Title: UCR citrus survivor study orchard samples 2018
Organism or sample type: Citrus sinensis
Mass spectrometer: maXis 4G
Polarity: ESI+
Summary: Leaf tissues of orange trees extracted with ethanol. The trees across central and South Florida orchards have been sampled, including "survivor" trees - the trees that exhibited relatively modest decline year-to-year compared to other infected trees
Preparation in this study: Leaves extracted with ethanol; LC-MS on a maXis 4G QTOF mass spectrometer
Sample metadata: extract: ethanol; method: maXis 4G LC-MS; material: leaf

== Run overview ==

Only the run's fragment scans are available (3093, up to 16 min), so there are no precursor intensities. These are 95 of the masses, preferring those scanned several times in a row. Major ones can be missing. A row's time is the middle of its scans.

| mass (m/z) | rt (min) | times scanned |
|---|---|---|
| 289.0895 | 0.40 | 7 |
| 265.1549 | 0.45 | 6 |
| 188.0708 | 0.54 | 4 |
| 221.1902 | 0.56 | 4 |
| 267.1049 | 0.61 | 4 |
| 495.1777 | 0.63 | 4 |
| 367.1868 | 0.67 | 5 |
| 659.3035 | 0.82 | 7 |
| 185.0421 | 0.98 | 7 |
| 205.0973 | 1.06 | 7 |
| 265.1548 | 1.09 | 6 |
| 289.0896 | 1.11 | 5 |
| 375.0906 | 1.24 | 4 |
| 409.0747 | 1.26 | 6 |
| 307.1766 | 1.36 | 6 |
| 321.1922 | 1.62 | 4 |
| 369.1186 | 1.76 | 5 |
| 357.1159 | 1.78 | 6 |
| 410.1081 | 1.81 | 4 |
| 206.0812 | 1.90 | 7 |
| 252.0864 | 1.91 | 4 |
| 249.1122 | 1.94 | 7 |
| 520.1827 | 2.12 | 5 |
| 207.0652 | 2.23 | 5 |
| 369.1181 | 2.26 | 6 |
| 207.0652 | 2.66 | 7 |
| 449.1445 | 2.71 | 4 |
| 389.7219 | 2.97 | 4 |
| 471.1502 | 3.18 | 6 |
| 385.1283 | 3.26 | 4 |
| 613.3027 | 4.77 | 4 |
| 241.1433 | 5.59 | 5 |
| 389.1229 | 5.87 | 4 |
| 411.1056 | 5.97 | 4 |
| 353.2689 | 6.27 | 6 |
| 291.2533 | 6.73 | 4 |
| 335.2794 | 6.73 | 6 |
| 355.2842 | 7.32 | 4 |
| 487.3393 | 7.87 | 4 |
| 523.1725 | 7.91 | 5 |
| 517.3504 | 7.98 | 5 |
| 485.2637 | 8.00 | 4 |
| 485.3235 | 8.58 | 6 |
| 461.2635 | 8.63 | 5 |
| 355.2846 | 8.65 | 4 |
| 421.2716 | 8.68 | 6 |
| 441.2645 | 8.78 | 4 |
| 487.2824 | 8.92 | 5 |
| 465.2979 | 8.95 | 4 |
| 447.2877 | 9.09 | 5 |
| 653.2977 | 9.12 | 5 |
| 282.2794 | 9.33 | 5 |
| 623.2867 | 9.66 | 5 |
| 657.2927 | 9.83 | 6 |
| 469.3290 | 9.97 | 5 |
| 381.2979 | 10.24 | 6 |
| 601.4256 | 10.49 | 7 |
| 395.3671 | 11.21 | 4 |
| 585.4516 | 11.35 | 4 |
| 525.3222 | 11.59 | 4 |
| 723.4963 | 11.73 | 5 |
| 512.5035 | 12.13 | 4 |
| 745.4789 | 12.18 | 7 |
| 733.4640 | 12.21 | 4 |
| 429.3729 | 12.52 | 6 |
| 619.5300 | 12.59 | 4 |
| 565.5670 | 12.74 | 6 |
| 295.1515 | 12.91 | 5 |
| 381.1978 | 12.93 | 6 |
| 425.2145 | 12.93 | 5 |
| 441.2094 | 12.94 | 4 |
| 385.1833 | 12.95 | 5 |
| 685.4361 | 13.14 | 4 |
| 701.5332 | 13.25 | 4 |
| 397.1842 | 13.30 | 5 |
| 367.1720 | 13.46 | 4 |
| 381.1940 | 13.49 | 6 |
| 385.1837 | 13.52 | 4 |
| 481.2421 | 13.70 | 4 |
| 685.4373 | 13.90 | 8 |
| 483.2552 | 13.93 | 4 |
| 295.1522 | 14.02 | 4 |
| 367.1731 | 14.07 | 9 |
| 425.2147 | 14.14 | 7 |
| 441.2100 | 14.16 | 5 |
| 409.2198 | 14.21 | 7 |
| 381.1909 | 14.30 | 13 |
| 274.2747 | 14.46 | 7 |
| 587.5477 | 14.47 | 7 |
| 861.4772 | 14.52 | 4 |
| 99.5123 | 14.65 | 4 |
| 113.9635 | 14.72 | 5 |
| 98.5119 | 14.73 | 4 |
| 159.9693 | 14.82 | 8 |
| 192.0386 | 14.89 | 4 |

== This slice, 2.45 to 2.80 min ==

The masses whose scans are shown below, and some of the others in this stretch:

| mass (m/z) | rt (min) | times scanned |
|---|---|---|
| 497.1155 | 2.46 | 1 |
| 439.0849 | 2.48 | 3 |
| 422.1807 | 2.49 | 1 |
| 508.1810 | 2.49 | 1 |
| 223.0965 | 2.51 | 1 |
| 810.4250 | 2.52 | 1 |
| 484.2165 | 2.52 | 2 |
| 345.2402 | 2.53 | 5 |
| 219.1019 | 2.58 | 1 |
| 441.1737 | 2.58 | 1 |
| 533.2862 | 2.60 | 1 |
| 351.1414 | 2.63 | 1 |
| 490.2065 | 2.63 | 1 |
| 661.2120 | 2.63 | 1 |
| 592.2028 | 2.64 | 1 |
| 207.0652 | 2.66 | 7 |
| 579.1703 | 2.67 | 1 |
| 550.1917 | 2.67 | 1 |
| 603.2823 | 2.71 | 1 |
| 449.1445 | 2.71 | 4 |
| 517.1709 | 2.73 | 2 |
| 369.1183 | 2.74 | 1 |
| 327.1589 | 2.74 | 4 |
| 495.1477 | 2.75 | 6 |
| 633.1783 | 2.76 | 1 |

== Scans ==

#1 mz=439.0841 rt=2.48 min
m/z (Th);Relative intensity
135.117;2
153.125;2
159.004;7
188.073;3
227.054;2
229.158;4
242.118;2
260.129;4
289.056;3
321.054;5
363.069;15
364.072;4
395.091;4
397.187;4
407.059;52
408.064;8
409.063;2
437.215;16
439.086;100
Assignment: Likely formula C17H20O12 ([M+Na]+, ion C17H20NaO12+).
Fragment ions: 135.117: C10H15+; 159.004: C7H4NaO3+; 227.054: C10H11O6+; 363.069: C15H16NaO9+; 407.059: C16H16NaO11+; 439.086: C17H20NaO12+ precursor

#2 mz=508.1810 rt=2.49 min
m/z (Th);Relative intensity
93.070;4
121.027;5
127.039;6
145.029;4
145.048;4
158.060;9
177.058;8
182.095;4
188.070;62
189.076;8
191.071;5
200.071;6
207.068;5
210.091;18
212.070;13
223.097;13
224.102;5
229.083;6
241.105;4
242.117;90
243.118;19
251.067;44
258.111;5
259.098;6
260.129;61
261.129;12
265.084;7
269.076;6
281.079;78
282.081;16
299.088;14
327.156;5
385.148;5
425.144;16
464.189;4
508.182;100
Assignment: Likely formula C24H29NO11 ([M+H]+, ion C24H30NO11+).

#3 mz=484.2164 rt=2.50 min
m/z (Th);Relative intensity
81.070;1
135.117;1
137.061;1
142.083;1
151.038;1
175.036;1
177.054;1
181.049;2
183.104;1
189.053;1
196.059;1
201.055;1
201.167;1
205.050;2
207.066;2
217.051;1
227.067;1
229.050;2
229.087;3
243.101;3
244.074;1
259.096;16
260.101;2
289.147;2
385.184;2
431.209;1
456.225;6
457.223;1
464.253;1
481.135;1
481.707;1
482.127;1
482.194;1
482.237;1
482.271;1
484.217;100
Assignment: Best ion formula, uncertain: C22H31N5NaO6+. This ion alone may not settle the call.
Fragment ions: 81.070: C6H9+; 135.117: C10H15+; 151.038: C8H7O3+; 175.036: C8H8NaO3+; 177.054: C10H9O3+; 189.053: C9H10NaO3+; 201.055: C12H9O3+; 207.066: C12H7N4+; 229.087: C15H12NNa+•; 243.101: C15H15O3+; 259.096: C15H15O4+; 289.147: C20H19NO+•; 385.184: C18H26N4NaO4+; 484.217: C22H31N5NaO6+ precursor

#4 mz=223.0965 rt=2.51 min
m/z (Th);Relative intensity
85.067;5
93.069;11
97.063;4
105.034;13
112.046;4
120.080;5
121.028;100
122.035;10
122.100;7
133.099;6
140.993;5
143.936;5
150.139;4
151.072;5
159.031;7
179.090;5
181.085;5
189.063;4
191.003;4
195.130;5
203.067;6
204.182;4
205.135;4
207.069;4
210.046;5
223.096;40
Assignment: Likely formula C12H14O4 ([M+H]+, ion C12H15O4+). Class: Benzene and substituted derivatives.
Fragment ions: 93.069: C7H9+; 105.034: C7H5O+; 121.028: C7H5O2+; 223.096: C12H15O4+ precursor

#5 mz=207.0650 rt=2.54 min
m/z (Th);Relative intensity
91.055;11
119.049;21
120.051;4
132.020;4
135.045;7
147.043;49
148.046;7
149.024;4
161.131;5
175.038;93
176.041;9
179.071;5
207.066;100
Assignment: The ion is C11H11O4+. A better scan would help confirm this.
Fragment ions: 91.055: C7H7+; 119.049: C8H7O+; 147.043: C9H7O2+; 149.024: C8H5O3+; 175.038: C10H7O3+; 179.071: C10H11O3+; 207.066: C11H11O4+ precursor

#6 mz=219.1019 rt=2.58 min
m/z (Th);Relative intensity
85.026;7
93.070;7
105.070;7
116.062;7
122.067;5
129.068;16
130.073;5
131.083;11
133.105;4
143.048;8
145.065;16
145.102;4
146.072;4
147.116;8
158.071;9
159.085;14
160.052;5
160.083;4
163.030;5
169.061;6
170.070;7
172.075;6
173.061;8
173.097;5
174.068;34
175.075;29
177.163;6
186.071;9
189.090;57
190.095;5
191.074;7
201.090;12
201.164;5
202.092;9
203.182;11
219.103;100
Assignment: The ion is C13H15O3+.
Fragment ions: 93.070: C7H9+; 105.070: C8H9+; 116.062: C9H8+•; 143.048: C10H7O+; 145.065: C10H9O+; 145.102: C11H13+; 147.116: C11H15+; 174.068: C11H10O2+•; 175.075: C11H11O2+; 189.090: C12H13O2+; 201.090: C13H13O2+; 219.103: C13H15O3+ precursor
Structure candidates for C13H16O4 [M+H-H2O]+, most likely first: CC(=O)c1ccc2c(c1)C(O)C(C(C)(C)O)O2, p=0.10; other, p=0.90

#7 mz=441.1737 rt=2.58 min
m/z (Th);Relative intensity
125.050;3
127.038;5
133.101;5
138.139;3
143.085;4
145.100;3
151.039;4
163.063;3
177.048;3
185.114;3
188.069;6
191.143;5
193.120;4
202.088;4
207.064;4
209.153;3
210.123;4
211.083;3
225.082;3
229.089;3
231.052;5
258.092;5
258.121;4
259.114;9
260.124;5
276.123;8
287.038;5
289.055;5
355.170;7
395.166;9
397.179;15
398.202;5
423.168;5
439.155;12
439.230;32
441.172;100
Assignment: Best ion formula, uncertain: C19H30NaO10+. A better scan would help confirm this.

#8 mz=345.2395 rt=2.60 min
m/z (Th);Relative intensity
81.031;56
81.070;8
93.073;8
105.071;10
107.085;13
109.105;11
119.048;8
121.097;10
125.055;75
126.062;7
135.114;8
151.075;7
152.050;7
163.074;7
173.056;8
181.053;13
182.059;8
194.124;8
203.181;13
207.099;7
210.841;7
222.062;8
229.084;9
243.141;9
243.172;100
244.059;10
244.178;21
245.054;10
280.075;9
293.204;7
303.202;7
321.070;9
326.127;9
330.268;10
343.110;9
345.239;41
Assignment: Likely formula C20H34O3 ([M+Na]+, ion C20H34NaO3+).
Fragment ions: 81.031: C3H6NaO+; 81.070: C6H9+; 105.071: C8H9+; 107.085: C8H11+; 151.075: C9H11O2+; 163.074: C8H12NaO2+; 173.056: C9H10NaO2+; 207.099: C10H16NaO3+; 243.172: C15H24NaO+; 345.239: C20H34NaO3+ precursor

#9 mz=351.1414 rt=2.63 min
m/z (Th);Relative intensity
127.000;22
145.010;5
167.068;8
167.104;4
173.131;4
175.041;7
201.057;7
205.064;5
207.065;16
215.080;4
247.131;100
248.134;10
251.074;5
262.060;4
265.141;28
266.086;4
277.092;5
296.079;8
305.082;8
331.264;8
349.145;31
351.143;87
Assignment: Best ion formula, uncertain: C16H24NaO7+.
Fragment ions: 127.000: C3H4NaO4+; 145.010: C3H6NaO5+; 167.068: C7H12NaO3+; 167.104: C8H16NaO2+; 207.065: C11H11O4+; 247.131: C13H20NaO3+; 265.141: C13H22NaO4+; 351.143: C16H24NaO7+ precursor

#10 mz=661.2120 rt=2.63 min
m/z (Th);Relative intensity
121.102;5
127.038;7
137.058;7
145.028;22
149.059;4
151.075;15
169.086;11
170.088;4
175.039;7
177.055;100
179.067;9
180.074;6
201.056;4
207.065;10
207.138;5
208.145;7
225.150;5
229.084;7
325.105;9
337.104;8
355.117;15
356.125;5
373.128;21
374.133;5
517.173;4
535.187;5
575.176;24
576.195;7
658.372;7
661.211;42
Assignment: The ion is C32H37O15+.
Fragment ions: 121.102: C9H13+; 127.038: C6H7O3+; 145.028: C9H5O2+; 149.059: C9H9O2+; 151.075: C9H11O2+; 169.086: C9H13O3+; 175.039: C10H7O3+; 177.055: C10H9O3+; 207.065: C11H11O4+; 207.138: C13H19O2+; 355.117: C20H19O6+; 373.128: C20H21O7+; 575.176: C28H31O13+; 661.211: C32H37O15+ precursor

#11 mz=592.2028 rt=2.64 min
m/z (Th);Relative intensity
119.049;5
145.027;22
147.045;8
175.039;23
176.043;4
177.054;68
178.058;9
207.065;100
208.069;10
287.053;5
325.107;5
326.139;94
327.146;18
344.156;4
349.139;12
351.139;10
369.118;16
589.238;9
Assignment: Best ion formula, uncertain: C28H34NO13+.
Fragment ions: 119.049: C8H7O+; 175.039: C10H7O3+; 177.054: C10H9O3+; 207.065: C11H11O4+; 325.107: C19H17O5+; 326.139: C19H20NO4+; 327.146: C19H21NO4+•; 369.118: C17H21O9+

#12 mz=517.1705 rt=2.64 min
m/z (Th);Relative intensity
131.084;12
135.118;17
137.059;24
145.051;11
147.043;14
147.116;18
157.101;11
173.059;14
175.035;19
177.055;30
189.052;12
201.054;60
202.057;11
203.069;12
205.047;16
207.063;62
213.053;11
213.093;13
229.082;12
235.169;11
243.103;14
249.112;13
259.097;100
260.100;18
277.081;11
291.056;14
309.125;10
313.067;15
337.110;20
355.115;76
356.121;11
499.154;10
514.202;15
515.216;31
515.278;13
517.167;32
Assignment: Best ion formula, uncertain: C26H29O11+. A better scan would help confirm this.

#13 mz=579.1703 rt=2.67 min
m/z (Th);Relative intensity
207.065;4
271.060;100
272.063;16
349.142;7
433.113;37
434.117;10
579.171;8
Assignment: [M+H]+ of C27H30O14; a weak lead is Isorhoifolin, CC1OC(OCC2OC(Oc3cc(O)c4c(=O)cc(-c5ccc(O)cc5)oc4c3)C(O)C(O)C2O)C(O)C(O)C1O or something close to it.
Fragment ions: 207.065: C11H11O4+; 271.060: C15H11O5+; 433.113: C21H21O10+; 579.171: C27H31O14+ precursor

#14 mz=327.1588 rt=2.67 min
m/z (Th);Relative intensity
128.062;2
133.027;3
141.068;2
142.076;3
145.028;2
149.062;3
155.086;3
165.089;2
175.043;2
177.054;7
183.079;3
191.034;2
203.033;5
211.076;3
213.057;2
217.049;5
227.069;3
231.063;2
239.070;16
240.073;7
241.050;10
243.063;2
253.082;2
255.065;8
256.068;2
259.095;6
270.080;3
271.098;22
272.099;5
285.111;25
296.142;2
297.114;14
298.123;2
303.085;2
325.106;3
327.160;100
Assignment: Likely formula C20H22O4 ([M+H]+, ion C20H23O4+).

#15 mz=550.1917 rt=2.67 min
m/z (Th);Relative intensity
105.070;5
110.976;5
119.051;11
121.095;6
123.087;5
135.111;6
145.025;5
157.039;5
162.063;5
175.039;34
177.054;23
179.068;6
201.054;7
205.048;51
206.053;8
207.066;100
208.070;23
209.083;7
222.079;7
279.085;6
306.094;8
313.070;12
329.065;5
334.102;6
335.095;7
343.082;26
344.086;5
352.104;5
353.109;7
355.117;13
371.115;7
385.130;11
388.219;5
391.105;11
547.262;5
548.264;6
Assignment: Likely formula C26H31NO12 ([M+H]+, ion C26H32NO12+).
Fragment ions: 105.070: C8H9+; 175.039: C10H7O3+; 177.054: C10H9O3+; 201.054: C12H9O3+; 207.066: C11H11O4+; 313.070: C17H13O6+; 329.065: C17H13O7+; 355.117: C20H19O6+; 385.130: C24H19NO4+•
Structure candidates for C26H31NO12 [M+H]+, most likely first: COc1cc(C(O)C(CO)Oc2c(OC)cc(C=CC(=O)NC(CCC(=O)O)C(=O)O)cc2OC)ccc1O (in silico), p=0.15; other, p=0.85

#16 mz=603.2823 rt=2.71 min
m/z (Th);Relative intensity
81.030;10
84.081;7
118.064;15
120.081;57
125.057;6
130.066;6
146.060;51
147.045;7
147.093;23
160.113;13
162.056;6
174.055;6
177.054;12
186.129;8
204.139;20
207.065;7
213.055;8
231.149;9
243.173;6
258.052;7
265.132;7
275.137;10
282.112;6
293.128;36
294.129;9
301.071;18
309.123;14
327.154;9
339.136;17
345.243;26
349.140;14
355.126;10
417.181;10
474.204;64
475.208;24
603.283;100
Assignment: Likely formula C33H38N4O7 ([M+H]+, ion C33H39N4O7+).
Fragment ions: 84.081: C5H10N+; 120.081: C8H10N+; 146.060: C9H8NO+; 147.045: C9H7O2+; 147.093: C9H11N2+; 160.113: C11H14N+; 162.056: C9H8NO2+; 174.055: C10H8NO2+; 177.054: C10H9O3+; 204.139: C13H18NO+; 207.065: C11H11O4+; 213.055: C13H9O3+; 231.149: C14H19N2O+; 243.173: C17H23O+; 258.052: C14H10O5+•; 265.132: C17H17N2O+; 282.112: C17H16NO3+; 293.128: C18H17N2O2+; 309.123: C18H17N2O3+; 327.154: C15H23N2O6+; 339.136: C22H17N3O+•; 345.243: C22H33O3+; 349.140: C17H21N2O6+; 417.181: C25H25N2O4+

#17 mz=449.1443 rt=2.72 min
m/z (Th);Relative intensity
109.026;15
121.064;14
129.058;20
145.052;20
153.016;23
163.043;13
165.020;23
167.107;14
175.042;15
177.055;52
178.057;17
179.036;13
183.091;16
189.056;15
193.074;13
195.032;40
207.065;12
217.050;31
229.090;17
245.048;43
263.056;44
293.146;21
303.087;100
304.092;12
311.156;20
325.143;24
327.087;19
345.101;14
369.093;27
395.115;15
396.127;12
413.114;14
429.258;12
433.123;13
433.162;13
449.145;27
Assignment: Likely formula C22H24O10 ([M+H]+, ion C22H25O10+).

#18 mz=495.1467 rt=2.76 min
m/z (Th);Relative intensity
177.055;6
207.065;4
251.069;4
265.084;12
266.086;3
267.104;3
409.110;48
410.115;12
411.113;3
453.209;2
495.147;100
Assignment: [M+Na]+ of C21H28O12; a weak lead is COc1cc(C=CC(=O)OCC2OC(OC(C)(C)C(=O)O)C(O)C(O)C2O)cc(OC)c1O or something close to it.
Fragment ions: 177.055: C10H9O3+; 207.065: C11H11O4+; 251.069: C14H12NaO3+; 265.084: C15H14NaO3+; 409.110: C17H22NaO10+; 495.147: C21H28NaO12+ precursor

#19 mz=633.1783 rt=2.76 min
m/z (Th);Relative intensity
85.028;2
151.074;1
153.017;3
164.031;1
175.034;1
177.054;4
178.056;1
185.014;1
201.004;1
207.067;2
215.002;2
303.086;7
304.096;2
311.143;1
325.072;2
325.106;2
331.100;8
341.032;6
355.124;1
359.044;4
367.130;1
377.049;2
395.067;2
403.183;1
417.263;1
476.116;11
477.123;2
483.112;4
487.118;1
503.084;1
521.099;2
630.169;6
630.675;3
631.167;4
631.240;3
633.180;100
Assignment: Hesperidin, COc1ccc(C2CC(=O)c3c(O)cc(OC4OC(COC5OC(C)C(O)C(O)C5O)C(O)C(O)C4O)cc3O2)cc1O or a close isomer (C28H34O15, [M+Na]+). Class: Flavonoids.
Fragment ions: 85.028: C4H5O2+; 177.054: C10H9O3+; 303.086: C16H15O6+; 311.143: C23H19O+; 325.072: C18H13O6+; 325.106: C17H18NaO5+; 331.100: C12H20NaO9+; 341.032: C8H14NaO13+; 355.124: C13H23O11+; 359.044: C10H15O14+; 377.049: C17H13O10+; 476.116: C19H24O14+•; 477.123: C19H25O14+; 633.180: C28H34NaO15+ precursor
Structure candidates for C28H34O15 [M+Na]+, most likely first: Hesperidin, COc1ccc(C2CC(=O)c3c(O)cc(OC4OC(COC5OC(C)C(O)C(O)C5O)C(O)C(O)C4O)cc3O2)cc1O, p=0.36; Clematin, COc1cc(C2CC(=O)c3c(O)cc(OC4OC(COC5OC(C)C(O)C(O)C5O)C(O)C(O)C4O)cc3O2)ccc1O, p=0.11; Neohesperidin, COc1ccc(C2CC(=O)c3c(O)cc(OC4OC(CO)C(O)C(O)C4OC4OC(C)C(O)C(O)C4O)cc3O2)cc1O, p=0.07; COc1cc(C2CC(=O)c3c(O)cc(OC4OC(CO)C(O)C(O)C4OC4OC(C)C(O)C(O)C4O)cc3O2)ccc1O, p=0.05; COc1ccc(C2CC(=O)c3c(O)cc(OC4OC(C(O)C5OC(C)C(O)C(O)C5O)C(O)C(O)C4O)cc3O2)cc1O, p=0.03; other, p=0.38

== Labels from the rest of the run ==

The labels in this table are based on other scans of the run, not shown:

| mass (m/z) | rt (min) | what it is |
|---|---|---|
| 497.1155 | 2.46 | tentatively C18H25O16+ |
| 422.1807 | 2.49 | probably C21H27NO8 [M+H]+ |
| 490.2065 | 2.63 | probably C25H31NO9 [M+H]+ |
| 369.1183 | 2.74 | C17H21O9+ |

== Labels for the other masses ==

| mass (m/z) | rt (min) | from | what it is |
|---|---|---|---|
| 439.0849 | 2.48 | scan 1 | probably C17H20O12 [M+Na]+ |
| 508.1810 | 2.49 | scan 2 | probably C24H29NO11 [M+H]+ |
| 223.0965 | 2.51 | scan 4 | probably C12H14O4 [M+H]+ |
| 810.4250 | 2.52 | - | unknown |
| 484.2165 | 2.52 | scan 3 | tentatively C22H31N5NaO6+ |
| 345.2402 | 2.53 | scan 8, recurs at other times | probably C20H34O3 [M+Na]+ (perhaps background, or a peak's tail) |
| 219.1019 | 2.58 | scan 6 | C13H15O3+ |
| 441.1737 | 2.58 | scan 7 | tentatively C19H30NaO10+ |
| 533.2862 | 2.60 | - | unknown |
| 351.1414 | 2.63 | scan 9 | tentatively C16H24NaO7+ |
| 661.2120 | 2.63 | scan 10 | C32H37O15+ |
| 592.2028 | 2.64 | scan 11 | tentatively C28H34NO13+ |
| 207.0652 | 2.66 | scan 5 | probably C11H11O4+ |
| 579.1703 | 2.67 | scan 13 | tentatively Isorhoifolin or an isomer, C27H30O14 [M+H]+ |
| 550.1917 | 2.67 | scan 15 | probably C26H31NO12 [M+H]+ |
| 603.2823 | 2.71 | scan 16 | probably C33H38N4O7 [M+H]+ |
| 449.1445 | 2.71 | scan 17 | probably C22H24O10 [M+H]+ |
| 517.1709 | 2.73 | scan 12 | tentatively C26H29O11+ |
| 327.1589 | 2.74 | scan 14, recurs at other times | probably C20H22O4 [M+H]+ (perhaps background, or a peak's tail) |
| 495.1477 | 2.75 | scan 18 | tentatively COc1cc(C=CC(=O)OCC2OC(OC(C)(C)C(=O)O)C(O)C(O)C2O)cc(OC)c1O or an isomer, C21H28O12 [M+Na]+ |
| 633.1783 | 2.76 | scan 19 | Hesperidin or an isomer, C28H34O15 [M+Na]+ |